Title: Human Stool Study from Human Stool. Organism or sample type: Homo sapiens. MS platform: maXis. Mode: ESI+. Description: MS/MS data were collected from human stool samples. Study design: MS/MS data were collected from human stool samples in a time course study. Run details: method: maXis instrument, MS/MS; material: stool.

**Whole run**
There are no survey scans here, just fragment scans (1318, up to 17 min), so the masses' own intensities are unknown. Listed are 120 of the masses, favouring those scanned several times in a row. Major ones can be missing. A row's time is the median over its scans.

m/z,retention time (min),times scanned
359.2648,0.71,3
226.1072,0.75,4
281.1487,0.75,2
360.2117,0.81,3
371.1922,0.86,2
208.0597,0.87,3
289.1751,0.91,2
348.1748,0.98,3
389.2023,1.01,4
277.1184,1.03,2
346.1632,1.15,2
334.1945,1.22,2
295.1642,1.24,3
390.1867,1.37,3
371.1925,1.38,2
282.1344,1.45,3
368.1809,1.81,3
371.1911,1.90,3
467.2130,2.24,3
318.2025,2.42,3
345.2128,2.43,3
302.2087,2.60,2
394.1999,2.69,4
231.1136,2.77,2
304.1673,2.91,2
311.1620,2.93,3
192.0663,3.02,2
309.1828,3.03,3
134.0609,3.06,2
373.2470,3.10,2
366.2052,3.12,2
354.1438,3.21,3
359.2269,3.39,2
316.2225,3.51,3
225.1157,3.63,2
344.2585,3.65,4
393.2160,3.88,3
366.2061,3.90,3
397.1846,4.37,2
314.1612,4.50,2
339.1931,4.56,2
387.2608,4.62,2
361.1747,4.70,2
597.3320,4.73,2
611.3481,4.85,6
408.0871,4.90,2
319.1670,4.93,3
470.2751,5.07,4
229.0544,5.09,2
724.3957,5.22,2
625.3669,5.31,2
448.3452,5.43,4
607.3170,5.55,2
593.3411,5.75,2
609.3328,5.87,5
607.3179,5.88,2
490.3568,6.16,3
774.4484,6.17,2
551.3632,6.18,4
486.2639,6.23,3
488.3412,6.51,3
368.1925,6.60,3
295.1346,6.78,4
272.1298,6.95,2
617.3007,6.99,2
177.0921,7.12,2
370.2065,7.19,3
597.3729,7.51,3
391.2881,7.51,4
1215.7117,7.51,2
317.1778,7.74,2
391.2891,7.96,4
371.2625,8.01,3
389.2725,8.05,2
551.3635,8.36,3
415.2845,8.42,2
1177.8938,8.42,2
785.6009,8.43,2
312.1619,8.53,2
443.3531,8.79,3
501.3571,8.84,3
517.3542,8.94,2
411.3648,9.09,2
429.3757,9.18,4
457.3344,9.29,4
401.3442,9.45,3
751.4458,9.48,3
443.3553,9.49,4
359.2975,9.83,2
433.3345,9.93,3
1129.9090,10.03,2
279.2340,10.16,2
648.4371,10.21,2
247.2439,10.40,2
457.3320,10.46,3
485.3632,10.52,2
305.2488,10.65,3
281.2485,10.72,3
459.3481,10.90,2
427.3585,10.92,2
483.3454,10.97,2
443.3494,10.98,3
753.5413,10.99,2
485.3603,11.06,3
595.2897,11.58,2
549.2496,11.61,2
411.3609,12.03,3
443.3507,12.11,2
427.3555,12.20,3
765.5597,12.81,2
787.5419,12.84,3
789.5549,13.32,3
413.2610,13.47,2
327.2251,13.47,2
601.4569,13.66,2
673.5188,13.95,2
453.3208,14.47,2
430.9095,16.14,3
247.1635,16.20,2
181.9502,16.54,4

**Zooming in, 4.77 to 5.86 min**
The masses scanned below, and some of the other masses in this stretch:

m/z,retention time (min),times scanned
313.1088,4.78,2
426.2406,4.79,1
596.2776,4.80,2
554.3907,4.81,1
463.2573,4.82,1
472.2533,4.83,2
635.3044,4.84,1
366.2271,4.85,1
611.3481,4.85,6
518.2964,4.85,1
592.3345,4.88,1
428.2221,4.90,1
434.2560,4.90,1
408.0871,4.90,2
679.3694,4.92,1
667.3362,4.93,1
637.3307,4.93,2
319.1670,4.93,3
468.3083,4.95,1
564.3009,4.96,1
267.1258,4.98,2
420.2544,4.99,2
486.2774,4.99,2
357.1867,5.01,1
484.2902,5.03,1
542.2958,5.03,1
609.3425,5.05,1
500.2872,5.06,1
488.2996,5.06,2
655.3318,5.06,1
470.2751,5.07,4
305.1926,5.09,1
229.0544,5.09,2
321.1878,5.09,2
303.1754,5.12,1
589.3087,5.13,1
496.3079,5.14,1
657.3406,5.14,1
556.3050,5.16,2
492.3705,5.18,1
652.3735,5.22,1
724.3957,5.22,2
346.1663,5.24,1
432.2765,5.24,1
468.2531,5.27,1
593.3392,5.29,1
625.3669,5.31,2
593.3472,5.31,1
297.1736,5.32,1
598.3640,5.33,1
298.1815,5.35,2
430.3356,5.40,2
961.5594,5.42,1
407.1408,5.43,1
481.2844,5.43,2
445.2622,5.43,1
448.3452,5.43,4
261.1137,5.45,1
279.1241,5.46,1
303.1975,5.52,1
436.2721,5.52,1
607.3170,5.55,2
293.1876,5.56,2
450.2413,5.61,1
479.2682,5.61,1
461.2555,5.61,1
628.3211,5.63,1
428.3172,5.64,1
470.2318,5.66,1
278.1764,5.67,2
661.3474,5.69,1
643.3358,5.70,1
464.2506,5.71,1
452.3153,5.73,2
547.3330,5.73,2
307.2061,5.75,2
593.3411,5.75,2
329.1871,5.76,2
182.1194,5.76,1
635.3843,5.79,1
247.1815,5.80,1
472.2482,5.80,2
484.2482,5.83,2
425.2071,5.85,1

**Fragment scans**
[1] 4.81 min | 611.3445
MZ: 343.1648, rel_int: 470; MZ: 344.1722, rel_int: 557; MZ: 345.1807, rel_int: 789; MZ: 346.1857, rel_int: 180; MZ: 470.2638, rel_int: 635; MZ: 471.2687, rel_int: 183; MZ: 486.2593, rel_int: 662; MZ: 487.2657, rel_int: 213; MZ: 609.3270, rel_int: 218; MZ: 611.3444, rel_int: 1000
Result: Not annotated.

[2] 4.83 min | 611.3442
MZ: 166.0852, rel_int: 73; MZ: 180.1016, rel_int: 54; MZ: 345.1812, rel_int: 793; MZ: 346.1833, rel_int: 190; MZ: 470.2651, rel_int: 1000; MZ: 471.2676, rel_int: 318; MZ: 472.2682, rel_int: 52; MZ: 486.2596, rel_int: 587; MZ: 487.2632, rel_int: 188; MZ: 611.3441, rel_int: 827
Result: Best ion formula, uncertain: C33H47N4O7+. Confidence 0.64.
Peak assignments: 345.1812 C19H25N2O4+; 470.2651 C26H36N3O5+ loss of C7H11NO2; 486.2596 C26H36N3O6+ loss of C7H11NO; 611.3441 C33H47N4O7+ (precursor)

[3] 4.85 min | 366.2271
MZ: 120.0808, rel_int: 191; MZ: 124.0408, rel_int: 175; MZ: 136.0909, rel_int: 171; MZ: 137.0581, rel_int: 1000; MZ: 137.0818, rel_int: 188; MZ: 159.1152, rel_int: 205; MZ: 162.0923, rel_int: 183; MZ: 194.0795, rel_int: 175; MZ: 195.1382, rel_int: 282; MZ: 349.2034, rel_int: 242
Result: Small ions: 124.0408 C6H6NO2+, 120.0808 C8H10N+. Commonly read as 120.0808 (phenylalanine immonium), though other structures fit.

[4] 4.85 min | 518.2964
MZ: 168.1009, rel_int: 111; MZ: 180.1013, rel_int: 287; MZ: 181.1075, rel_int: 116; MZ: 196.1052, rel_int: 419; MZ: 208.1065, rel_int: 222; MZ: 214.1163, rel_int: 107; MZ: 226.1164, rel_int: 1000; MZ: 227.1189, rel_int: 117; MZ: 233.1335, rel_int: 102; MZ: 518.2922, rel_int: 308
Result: Unknown.

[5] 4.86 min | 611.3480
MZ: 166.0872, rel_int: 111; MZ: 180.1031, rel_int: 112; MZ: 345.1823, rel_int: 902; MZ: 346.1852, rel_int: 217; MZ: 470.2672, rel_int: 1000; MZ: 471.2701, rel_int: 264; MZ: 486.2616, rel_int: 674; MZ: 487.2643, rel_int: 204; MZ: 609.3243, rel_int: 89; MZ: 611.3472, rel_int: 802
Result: Best ion formula, uncertain: C33H47N4O7+. This spectrum alone may not be enough to confirm it. Confidence 0.58.
Peak assignments: 166.0872 C9H12NO2+; 180.1031 C10H14NO2+; 345.1823 C19H25N2O4+; 470.2672 C26H36N3O5+ loss of C7H11NO2; 486.2616 C26H36N3O6+ loss of C7H11NO; 611.3472 C33H47N4O7+ (precursor)

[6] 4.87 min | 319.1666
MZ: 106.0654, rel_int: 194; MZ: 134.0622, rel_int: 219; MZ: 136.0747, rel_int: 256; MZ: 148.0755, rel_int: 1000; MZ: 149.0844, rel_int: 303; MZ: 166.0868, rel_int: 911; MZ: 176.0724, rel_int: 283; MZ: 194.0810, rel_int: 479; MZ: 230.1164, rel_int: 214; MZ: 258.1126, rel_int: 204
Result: Best ion formula, uncertain: C17H23N2O4+. Confidence 0.55.
Peak assignments: 106.0654 C7H8N+; 148.0755 C9H10NO+ loss of C8H13NO3; 149.0844 C9H11NO+•; 166.0868 C9H12NO2+ loss of C8H11NO2; 176.0724 C10H10NO2+ loss of C7H13NO2; 194.0810 C10H12NO3+ loss of C7H11NO; 258.1126 C15H16NO3+ loss of C2H7NO

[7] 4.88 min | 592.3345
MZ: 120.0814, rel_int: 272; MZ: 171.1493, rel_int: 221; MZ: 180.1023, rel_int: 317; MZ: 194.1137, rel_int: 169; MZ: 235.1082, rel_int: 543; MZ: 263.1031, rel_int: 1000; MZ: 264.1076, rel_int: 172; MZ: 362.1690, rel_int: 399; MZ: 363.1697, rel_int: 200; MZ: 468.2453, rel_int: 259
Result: Small ions: 120.0814 C8H10N+. Commonly read as 120.0814 (phenylalanine immonium), though other structures fit.

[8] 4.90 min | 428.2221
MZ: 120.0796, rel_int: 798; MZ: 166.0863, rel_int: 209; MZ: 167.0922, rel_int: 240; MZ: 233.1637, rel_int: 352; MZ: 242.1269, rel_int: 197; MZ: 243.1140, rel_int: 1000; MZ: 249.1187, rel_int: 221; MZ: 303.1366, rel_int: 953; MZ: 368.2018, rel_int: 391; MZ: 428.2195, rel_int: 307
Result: Best ion formula, uncertain: C23H30N3O5+. Confidence 0.55.
Peak assignments: 166.0863 C9H12NO2+; 167.0922 C6H15O5+; 242.1269 C11H18N2O4+•; 243.1140 C14H15N2O2+ loss of C9H15NO3; 303.1366 C16H19N2O4+ loss of C7H11NO; 428.2195 C23H30N3O5+ (precursor)

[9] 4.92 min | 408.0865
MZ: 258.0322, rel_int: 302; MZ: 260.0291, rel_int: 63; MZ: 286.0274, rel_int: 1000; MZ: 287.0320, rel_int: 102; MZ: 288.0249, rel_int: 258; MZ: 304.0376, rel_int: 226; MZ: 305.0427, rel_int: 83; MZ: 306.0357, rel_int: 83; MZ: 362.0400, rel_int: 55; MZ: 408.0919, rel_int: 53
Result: C19H19ClNO7+; most likely C19H18ClNO7 as [M+H]+. No structure assigned. Confidence 0.94. Class: Benzene and substituted derivatives.
Candidates for C19H18ClNO7 [M+H]+, with the chance of each: CCOC(=O)c1c(COCC(=O)O)nc(C)c(C(=O)O)c1-c1ccccc1Cl (49%); CCOC(=O)c1c(C)nc(CO)c(C(=O)OCC(=O)O)c1-c1ccccc1Cl (in silico) (3%); other (48%)
Peak assignments: 258.0322 C14H9ClNO2+ loss of C5H10O5; 286.0274 C15H9ClNO3+ loss of C4H10O4; 304.0376 C15H11ClNO4+ loss of C4H8O3

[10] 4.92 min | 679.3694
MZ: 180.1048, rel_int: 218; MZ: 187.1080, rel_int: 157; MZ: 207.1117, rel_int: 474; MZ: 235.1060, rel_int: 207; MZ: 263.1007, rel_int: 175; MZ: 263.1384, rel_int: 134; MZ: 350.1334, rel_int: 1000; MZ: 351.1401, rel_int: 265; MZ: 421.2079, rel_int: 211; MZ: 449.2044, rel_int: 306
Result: No annotation.

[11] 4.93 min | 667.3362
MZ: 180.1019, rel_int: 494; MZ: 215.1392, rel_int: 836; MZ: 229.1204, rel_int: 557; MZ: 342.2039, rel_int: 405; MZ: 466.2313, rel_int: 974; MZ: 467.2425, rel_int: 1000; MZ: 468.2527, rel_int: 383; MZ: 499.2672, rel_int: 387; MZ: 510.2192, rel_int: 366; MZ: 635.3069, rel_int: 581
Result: Losses from the precursor: CH4O to 635.3069.

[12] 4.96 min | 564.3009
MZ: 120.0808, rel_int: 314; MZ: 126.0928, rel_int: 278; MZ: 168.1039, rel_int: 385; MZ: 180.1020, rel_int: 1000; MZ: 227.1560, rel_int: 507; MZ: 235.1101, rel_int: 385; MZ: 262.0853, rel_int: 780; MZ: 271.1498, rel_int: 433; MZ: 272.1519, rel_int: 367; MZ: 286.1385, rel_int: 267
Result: Small ions: 126.0928 C7H12NO+, 120.0808 C8H10N+. Commonly read as 120.0808 (phenylalanine immonium), though other structures fit.

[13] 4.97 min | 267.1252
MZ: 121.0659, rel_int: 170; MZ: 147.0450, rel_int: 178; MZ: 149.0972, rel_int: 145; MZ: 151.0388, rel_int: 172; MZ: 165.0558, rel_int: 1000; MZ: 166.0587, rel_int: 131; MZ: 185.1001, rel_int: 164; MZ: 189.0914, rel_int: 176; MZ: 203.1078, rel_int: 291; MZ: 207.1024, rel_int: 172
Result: Composition C14H19O5+; not identified further. Confidence 0.98.
Peak assignments: 121.0659 C8H9O+ loss of C6H10O4; 147.0450 C9H7O2+ loss of C5H12O3; 149.0972 C10H13O+ loss of C4H6O4; 151.0388 C8H7O3+ loss of C6H12O2; 165.0558 C9H9O3+ loss of C5H10O2; 189.0914 C12H13O2+ loss of C2H6O3; 203.1078 C13H15O2+ loss of CH2O2 + H2O; 207.1024 C12H15O3+ loss of C2H4O2

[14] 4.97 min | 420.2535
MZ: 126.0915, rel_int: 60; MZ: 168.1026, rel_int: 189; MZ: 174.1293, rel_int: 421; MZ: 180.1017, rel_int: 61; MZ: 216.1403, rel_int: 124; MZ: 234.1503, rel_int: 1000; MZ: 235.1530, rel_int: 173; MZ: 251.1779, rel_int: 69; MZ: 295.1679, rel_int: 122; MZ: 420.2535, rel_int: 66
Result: Best ion formula, uncertain: C22H34N3O5+. Confidence 0.76.
Peak assignments: 126.0915 C7H12NO+; 168.1026 C9H14NO2+; 174.1293 C12H16N+; 180.1017 C10H14NO2+; 216.1403 C14H18NO+; 234.1503 C14H20NO2+ loss of C8H14N2O3; 251.1779 C14H23N2O2+ loss of C8H11NO3; 295.1679 C15H23N2O4+ loss of C7H11NO; 420.2535 C22H34N3O5+ (precursor)

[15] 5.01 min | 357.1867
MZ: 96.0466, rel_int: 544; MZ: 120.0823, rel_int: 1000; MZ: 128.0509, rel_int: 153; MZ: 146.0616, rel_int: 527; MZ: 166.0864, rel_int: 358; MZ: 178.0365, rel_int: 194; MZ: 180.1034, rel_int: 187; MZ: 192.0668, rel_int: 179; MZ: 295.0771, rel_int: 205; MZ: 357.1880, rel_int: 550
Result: Small ions: 128.0509 C9H6N+, 120.0823 C8H10N+. Commonly read as 120.0823 (phenylalanine immonium), though other structures fit.

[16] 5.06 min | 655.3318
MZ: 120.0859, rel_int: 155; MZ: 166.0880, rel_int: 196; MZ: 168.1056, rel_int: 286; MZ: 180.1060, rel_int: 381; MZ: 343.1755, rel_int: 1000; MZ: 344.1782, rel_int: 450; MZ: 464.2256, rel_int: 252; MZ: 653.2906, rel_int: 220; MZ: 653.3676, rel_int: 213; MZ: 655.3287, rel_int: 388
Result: Formula only (level 4): C36H40F2N8O2, [M+H]+.
Peak assignments: 166.0880 C9H12NO2+; 180.1060 C5H12F2N5+; 343.1755 C19H21F2N4+; 655.3287 C36H41F2N8O2+ (precursor)

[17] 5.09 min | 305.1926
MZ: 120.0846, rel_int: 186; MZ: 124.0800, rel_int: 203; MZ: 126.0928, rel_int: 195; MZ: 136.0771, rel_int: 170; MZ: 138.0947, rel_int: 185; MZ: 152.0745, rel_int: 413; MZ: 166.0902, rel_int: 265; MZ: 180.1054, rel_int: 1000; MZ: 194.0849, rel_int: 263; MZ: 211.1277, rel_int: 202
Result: Small ions: 126.0928 C7H12NO+.

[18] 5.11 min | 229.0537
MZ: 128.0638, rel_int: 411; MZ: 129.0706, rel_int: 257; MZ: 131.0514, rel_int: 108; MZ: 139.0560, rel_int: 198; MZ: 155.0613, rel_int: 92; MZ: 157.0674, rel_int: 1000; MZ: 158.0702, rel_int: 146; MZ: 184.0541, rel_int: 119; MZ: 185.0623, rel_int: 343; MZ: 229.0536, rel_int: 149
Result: Losses from the precursor: CO2 to 185.0623.

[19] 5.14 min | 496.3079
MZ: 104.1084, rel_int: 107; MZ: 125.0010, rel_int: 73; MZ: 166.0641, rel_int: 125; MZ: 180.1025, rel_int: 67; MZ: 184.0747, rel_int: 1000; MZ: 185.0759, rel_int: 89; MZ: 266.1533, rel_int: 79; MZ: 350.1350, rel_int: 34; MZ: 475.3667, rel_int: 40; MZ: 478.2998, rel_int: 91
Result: A weak lead: PC 15:0, C23H46NO8P, [M+H]+. Confidence 0.64.
Peak assignments: 104.1084 C5H14NO+; 125.0010 C2H6O4P+; 166.0641 C5H13NO3P+; 180.1025 C10H14NO2+; 184.0747 C5H15NO4P+; 266.1533 C11H25NO4P+

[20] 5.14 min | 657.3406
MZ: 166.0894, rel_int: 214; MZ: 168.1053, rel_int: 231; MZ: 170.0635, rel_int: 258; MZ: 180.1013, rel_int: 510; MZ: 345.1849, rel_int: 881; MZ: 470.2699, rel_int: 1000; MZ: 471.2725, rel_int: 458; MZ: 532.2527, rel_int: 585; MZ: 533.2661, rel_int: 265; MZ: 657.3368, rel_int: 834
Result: No confident match or formula.

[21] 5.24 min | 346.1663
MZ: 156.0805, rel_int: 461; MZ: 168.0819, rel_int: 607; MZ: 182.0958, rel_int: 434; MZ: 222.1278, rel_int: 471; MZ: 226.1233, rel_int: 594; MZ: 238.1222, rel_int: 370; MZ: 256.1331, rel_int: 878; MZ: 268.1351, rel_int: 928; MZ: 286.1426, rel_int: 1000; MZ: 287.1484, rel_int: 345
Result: Best ion formula, uncertain: C19H24NO5+. Confidence 0.55.
Candidates for C19H25NO6 [M+H-H2O]+, with the chance of each: CC(=O)OCC12CCC(C)=CC1OC1C3(O)N=C(C)OC3C2(C)C12CO2 (21%); other (79%)
Peak assignments: 156.0805 C11H10N+ loss of C8H14O5; 168.0819 C12H10N+ loss of C7H14O5; 222.1278 C16H16N+ loss of C3H8O5; 226.1233 C15H16NO+ loss of C4H8O4; 238.1222 C16H16NO+ loss of C3H8O4; 256.1331 C16H18NO2+ loss of C3H6O3; 268.1351 C17H18NO2+ loss of C2H6O3

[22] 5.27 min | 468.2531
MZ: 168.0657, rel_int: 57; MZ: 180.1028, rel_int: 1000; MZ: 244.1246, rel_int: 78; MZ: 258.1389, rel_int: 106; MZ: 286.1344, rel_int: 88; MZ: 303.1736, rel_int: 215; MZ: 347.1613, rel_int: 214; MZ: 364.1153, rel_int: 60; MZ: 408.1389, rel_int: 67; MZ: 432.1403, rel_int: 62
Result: Best ion formula, uncertain: C26H34N3O5+. Confidence 0.53.
Peak assignments: 168.0657 C8H10NO3+; 180.1028 C10H14NO2+; 258.1389 C15H18N2O2+•; 347.1613 C18H23N2O5+ loss of C8H11N

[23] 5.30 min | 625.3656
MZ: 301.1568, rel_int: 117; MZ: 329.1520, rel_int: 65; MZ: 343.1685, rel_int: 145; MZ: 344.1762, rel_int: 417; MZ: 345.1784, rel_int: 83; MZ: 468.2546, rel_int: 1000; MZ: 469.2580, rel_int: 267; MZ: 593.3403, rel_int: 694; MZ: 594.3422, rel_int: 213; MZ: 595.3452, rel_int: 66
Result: C34H49N4O7+; most likely C34H48N4O7 as [M+H]+. No structure assigned. Confidence 0.93. Class: Tetrapyrroles and derivatives.
Peak assignments: 301.1568 C17H21N2O3+; 329.1520 C18H21N2O4+; 344.1762 C22H22N3O+; 468.2546 C31H34NO3+

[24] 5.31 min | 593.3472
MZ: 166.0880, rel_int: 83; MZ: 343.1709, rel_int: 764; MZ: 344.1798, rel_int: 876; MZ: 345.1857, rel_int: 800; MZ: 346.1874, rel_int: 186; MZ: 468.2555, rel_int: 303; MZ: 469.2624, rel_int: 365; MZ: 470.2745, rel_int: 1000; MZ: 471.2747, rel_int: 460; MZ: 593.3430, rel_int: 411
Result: Small ions: 166.0880 C9H12NO2+.

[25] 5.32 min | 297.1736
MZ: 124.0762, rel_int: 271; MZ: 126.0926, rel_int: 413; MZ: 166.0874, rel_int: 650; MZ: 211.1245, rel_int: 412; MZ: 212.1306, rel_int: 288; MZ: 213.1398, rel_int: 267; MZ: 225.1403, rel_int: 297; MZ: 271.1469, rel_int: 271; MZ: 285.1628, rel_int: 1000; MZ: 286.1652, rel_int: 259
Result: Small ions: 126.0926 C7H12NO+.

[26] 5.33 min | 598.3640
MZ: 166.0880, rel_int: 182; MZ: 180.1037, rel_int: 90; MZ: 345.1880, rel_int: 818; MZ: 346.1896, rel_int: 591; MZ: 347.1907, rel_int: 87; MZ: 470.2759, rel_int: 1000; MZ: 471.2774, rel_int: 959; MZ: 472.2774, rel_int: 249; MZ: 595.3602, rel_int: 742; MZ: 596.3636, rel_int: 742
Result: Small ions: 166.0880 C9H12NO2+.

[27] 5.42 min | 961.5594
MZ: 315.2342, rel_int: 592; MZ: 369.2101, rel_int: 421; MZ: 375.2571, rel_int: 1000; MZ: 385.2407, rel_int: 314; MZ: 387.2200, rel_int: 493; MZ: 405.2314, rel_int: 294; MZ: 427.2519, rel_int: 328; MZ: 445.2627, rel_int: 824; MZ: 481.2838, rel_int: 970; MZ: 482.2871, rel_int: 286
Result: Best ion formula, uncertain: C52H81O16+. Confidence 0.56.
Peak assignments: 315.2342 C21H31O2+; 385.2407 C24H33O4+; 387.2200 C23H31O5+; 405.2314 C23H33O6+; 427.2519 C26H35O5+; 445.2627 C26H37O6+; 481.2838 C26H41O8+

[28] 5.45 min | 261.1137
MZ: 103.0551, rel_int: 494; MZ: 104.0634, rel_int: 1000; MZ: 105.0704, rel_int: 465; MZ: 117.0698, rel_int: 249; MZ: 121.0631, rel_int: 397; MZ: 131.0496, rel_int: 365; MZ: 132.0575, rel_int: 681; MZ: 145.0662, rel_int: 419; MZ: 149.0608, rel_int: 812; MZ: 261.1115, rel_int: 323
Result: Composition C15H17O4+; not identified further. Confidence 1.00.
Peak assignments: 103.0551 C8H7+ loss of C7H10O4; 104.0634 C8H8+•; 105.0704 C8H9+ loss of C7H8O4; 117.0698 C9H9+ loss of C6H8O4; 131.0496 C9H7O+ loss of C6H10O3; 132.0575 C9H8O+•; 145.0662 C10H9O+ loss of C5H8O3; 149.0608 C9H9O2+ loss of C6H8O2; 261.1115 C15H17O4+ (precursor)

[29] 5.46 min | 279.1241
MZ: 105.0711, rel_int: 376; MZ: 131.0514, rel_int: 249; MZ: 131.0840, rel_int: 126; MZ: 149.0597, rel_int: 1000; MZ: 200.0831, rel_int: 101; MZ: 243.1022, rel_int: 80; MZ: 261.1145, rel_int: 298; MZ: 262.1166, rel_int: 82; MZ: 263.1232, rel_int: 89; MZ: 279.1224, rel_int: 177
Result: Best ion formula, uncertain: C15H19O5+. This ion alone may not settle the call. Confidence 0.88.
Peak assignments: 105.0711 C8H9+ loss of C7H10O5; 149.0597 C9H9O2+ loss of C6H10O3; 200.0831 C13H12O2+•; 243.1022 C15H15O3+ loss of 2 H2O; 261.1145 C15H17O4+ loss of H2O; 279.1224 C15H19O5+ (precursor)

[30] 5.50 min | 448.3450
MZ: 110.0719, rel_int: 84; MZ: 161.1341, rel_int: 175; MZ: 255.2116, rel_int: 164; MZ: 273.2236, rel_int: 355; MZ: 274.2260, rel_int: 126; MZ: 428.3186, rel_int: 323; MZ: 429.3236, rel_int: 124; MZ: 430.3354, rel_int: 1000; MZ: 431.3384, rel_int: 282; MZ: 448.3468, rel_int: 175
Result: Composition C27H46NO4+; not identified further. Confidence 1.00. Class: Steroids and steroid derivatives.
Peak assignments: 161.1341 C12H17+; 255.2116 C19H27+ loss of C8H19NO4; 273.2236 C19H29O+ loss of C8H17NO3; 430.3354 C27H44NO3+ loss of H2O; 448.3468 C27H46NO4+ (precursor)

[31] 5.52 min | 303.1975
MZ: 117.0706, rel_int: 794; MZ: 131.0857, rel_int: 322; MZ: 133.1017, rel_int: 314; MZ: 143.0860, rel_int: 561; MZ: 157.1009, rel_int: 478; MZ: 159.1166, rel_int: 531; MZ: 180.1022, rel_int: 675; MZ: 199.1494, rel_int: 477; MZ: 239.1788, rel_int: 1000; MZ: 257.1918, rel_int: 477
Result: Losses from the precursor: CH2O2 to 257.1918. Small ions: 143.0860 C11H11+, 133.1017 C10H13+, 131.0857 C10H11+, 117.0706 C9H9+.

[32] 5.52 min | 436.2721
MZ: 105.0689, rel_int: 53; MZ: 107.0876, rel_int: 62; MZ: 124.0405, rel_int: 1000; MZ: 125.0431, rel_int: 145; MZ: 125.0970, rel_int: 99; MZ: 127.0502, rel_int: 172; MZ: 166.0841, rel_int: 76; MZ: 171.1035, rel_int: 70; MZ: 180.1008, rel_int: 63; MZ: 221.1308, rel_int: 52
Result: Small ions: 127.0502 C5H7N2O2+, 125.0970 C8H13O+, 124.0405 C6H6NO2+.

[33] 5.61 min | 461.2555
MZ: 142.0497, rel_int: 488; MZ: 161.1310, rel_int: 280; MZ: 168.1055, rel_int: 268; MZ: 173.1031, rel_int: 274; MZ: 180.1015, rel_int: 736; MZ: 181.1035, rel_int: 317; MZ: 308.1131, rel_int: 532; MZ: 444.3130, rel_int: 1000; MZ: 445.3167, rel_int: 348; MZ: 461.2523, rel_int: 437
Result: Small ions: 173.1031 C6H13N4O2+, 142.0497 C6H8NO3+.

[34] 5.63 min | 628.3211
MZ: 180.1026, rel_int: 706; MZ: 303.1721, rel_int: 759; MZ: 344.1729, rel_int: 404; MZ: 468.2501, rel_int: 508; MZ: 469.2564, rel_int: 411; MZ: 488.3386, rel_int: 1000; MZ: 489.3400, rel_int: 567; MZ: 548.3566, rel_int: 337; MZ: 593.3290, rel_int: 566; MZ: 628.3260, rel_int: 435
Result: Unassigned.

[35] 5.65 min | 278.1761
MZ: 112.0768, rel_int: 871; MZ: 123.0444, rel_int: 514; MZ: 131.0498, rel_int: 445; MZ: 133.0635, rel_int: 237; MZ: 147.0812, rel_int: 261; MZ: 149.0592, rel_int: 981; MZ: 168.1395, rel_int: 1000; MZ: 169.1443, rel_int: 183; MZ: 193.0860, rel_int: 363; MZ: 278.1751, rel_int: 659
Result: C16H24NO3+; most likely C16H23NO3 as [M+H]+. No structure assigned. Confidence 0.78.
Candidates for C16H23NO3 [M+H]+, with the chance of each: O=C(CCCCc1ccc(O)c(O)c1)N1CCCCC1 (44%); other (56%)
Peak assignments: 112.0768 C6H10NO+ loss of C10H14O2; 123.0444 C7H7O2+ loss of C9H17NO; 131.0498 C9H7O+ loss of C7H17NO2; 147.0812 C10H11O+ loss of C6H13NO2; 168.1395 C10H18NO+ loss of C6H6O2; 193.0860 C11H13O3+ loss of C5H11N; 278.1751 C16H24NO3+ (precursor)

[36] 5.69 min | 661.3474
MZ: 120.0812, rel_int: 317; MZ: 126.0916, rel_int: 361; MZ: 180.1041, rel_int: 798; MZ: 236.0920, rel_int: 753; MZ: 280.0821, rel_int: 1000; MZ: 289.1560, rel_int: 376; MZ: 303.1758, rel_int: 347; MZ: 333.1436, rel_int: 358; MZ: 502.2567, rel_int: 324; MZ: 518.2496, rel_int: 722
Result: Small ions: 120.0812 C8H10N+. Commonly read as 120.0812 (phenylalanine immonium), though other structures fit.

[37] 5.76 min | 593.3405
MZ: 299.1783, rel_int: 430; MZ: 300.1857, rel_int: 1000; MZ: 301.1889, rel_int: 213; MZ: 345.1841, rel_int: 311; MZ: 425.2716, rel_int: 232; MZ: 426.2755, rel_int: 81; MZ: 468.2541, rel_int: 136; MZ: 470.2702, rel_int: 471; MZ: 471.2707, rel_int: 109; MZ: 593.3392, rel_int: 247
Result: C33H45N4O6+; most likely C33H44N4O6 as [M+H]+. No structure assigned. Confidence 0.95. Class: Tetrapyrroles and derivatives.
Candidates for C33H44N4O6 [M+H]+, with the chance of each: Urobilinogen, CCC1=C(C)C(Cc2[nH]c(Cc3[nH]c(CC4NC(=O)C(C)=C4CC)c(C)c3CCC(=O)O)c(CCC(=O)O)c2C)NC1=O (49%); CCC=C(C)C(Cc1[nH]c(C=C2N=C(CC3NC(=O)C(C)=C3CC)C(C)=C2CCC(=O)O)c(CCC(=O)O)c1C)NC=O (4%); other (47%)
Peak assignments: 299.1783 C18H23N2O2+; 300.1857 C18H24N2O2+•; 345.1841 C19H25N2O4+; 470.2702 C31H36NO3+ loss of C2H9N3O3; 593.3392 C33H45N4O6+ (precursor)

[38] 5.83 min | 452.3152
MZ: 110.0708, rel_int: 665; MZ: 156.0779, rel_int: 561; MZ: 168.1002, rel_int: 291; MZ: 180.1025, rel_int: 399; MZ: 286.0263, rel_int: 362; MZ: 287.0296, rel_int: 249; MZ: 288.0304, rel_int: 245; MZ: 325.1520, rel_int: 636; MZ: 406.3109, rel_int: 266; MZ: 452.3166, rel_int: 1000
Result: Best ion formula, uncertain: C24H42N3O5+.

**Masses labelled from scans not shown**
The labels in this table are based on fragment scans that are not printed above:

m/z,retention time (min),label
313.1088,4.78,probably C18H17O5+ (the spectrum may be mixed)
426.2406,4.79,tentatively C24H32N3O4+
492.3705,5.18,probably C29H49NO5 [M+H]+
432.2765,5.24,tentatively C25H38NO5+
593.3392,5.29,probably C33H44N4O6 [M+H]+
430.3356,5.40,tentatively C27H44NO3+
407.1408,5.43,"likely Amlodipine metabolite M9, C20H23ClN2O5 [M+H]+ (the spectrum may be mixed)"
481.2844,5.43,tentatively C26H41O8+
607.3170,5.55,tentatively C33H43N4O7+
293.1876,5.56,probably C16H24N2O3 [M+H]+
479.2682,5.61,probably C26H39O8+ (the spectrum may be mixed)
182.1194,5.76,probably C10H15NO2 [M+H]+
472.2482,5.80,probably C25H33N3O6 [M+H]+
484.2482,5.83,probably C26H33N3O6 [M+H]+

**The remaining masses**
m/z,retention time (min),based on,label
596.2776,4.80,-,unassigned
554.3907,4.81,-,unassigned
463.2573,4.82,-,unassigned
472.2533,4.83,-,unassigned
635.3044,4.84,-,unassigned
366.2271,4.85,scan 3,unassigned
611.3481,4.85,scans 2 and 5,tentatively C33H47N4O7+
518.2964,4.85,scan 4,unassigned
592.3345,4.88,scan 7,unassigned
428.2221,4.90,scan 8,tentatively C23H30N3O5+
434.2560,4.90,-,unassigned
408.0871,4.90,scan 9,probably C19H18ClNO7 [M+H]+
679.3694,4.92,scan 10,unassigned
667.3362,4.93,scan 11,unassigned
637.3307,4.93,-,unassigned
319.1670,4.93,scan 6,tentatively C17H23N2O4+
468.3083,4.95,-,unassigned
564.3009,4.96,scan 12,unassigned
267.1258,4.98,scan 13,C14H19O5+
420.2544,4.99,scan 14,tentatively C22H34N3O5+
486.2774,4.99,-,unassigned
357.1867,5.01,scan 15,unassigned
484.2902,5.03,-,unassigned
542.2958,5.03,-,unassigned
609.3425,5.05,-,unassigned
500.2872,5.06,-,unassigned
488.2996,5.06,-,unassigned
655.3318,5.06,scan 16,probably C36H40F2N8O2 [M+H]+
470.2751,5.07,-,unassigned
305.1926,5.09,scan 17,unassigned
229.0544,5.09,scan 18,unassigned
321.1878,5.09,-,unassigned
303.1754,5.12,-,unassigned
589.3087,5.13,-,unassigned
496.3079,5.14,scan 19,"tentatively PC 15:0, C23H46NO8P [M+H]+"
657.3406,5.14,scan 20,unassigned
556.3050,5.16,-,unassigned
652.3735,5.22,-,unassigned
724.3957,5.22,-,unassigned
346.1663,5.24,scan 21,tentatively C19H24NO5+
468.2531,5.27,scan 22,tentatively C26H34N3O5+
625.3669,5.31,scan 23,probably C34H48N4O7 [M+H]+
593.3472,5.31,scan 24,unassigned
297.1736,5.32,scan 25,unassigned
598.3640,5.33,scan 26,unassigned
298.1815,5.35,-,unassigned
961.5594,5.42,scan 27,tentatively C52H81O16+
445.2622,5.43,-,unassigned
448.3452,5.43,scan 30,C27H46NO4+
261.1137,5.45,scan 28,C15H17O4+
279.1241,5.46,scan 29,tentatively C15H19O5+
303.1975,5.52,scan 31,unassigned
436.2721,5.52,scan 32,unassigned
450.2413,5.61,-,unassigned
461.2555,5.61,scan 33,unassigned
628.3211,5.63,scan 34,unassigned
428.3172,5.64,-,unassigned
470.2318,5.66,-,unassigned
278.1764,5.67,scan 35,probably C16H23NO3 [M+H]+
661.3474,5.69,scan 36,unassigned
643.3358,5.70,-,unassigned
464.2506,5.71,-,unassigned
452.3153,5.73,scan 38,tentatively C24H42N3O5+
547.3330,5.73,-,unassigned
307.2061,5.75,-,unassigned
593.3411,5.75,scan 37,probably C33H44N4O6 [M+H]+
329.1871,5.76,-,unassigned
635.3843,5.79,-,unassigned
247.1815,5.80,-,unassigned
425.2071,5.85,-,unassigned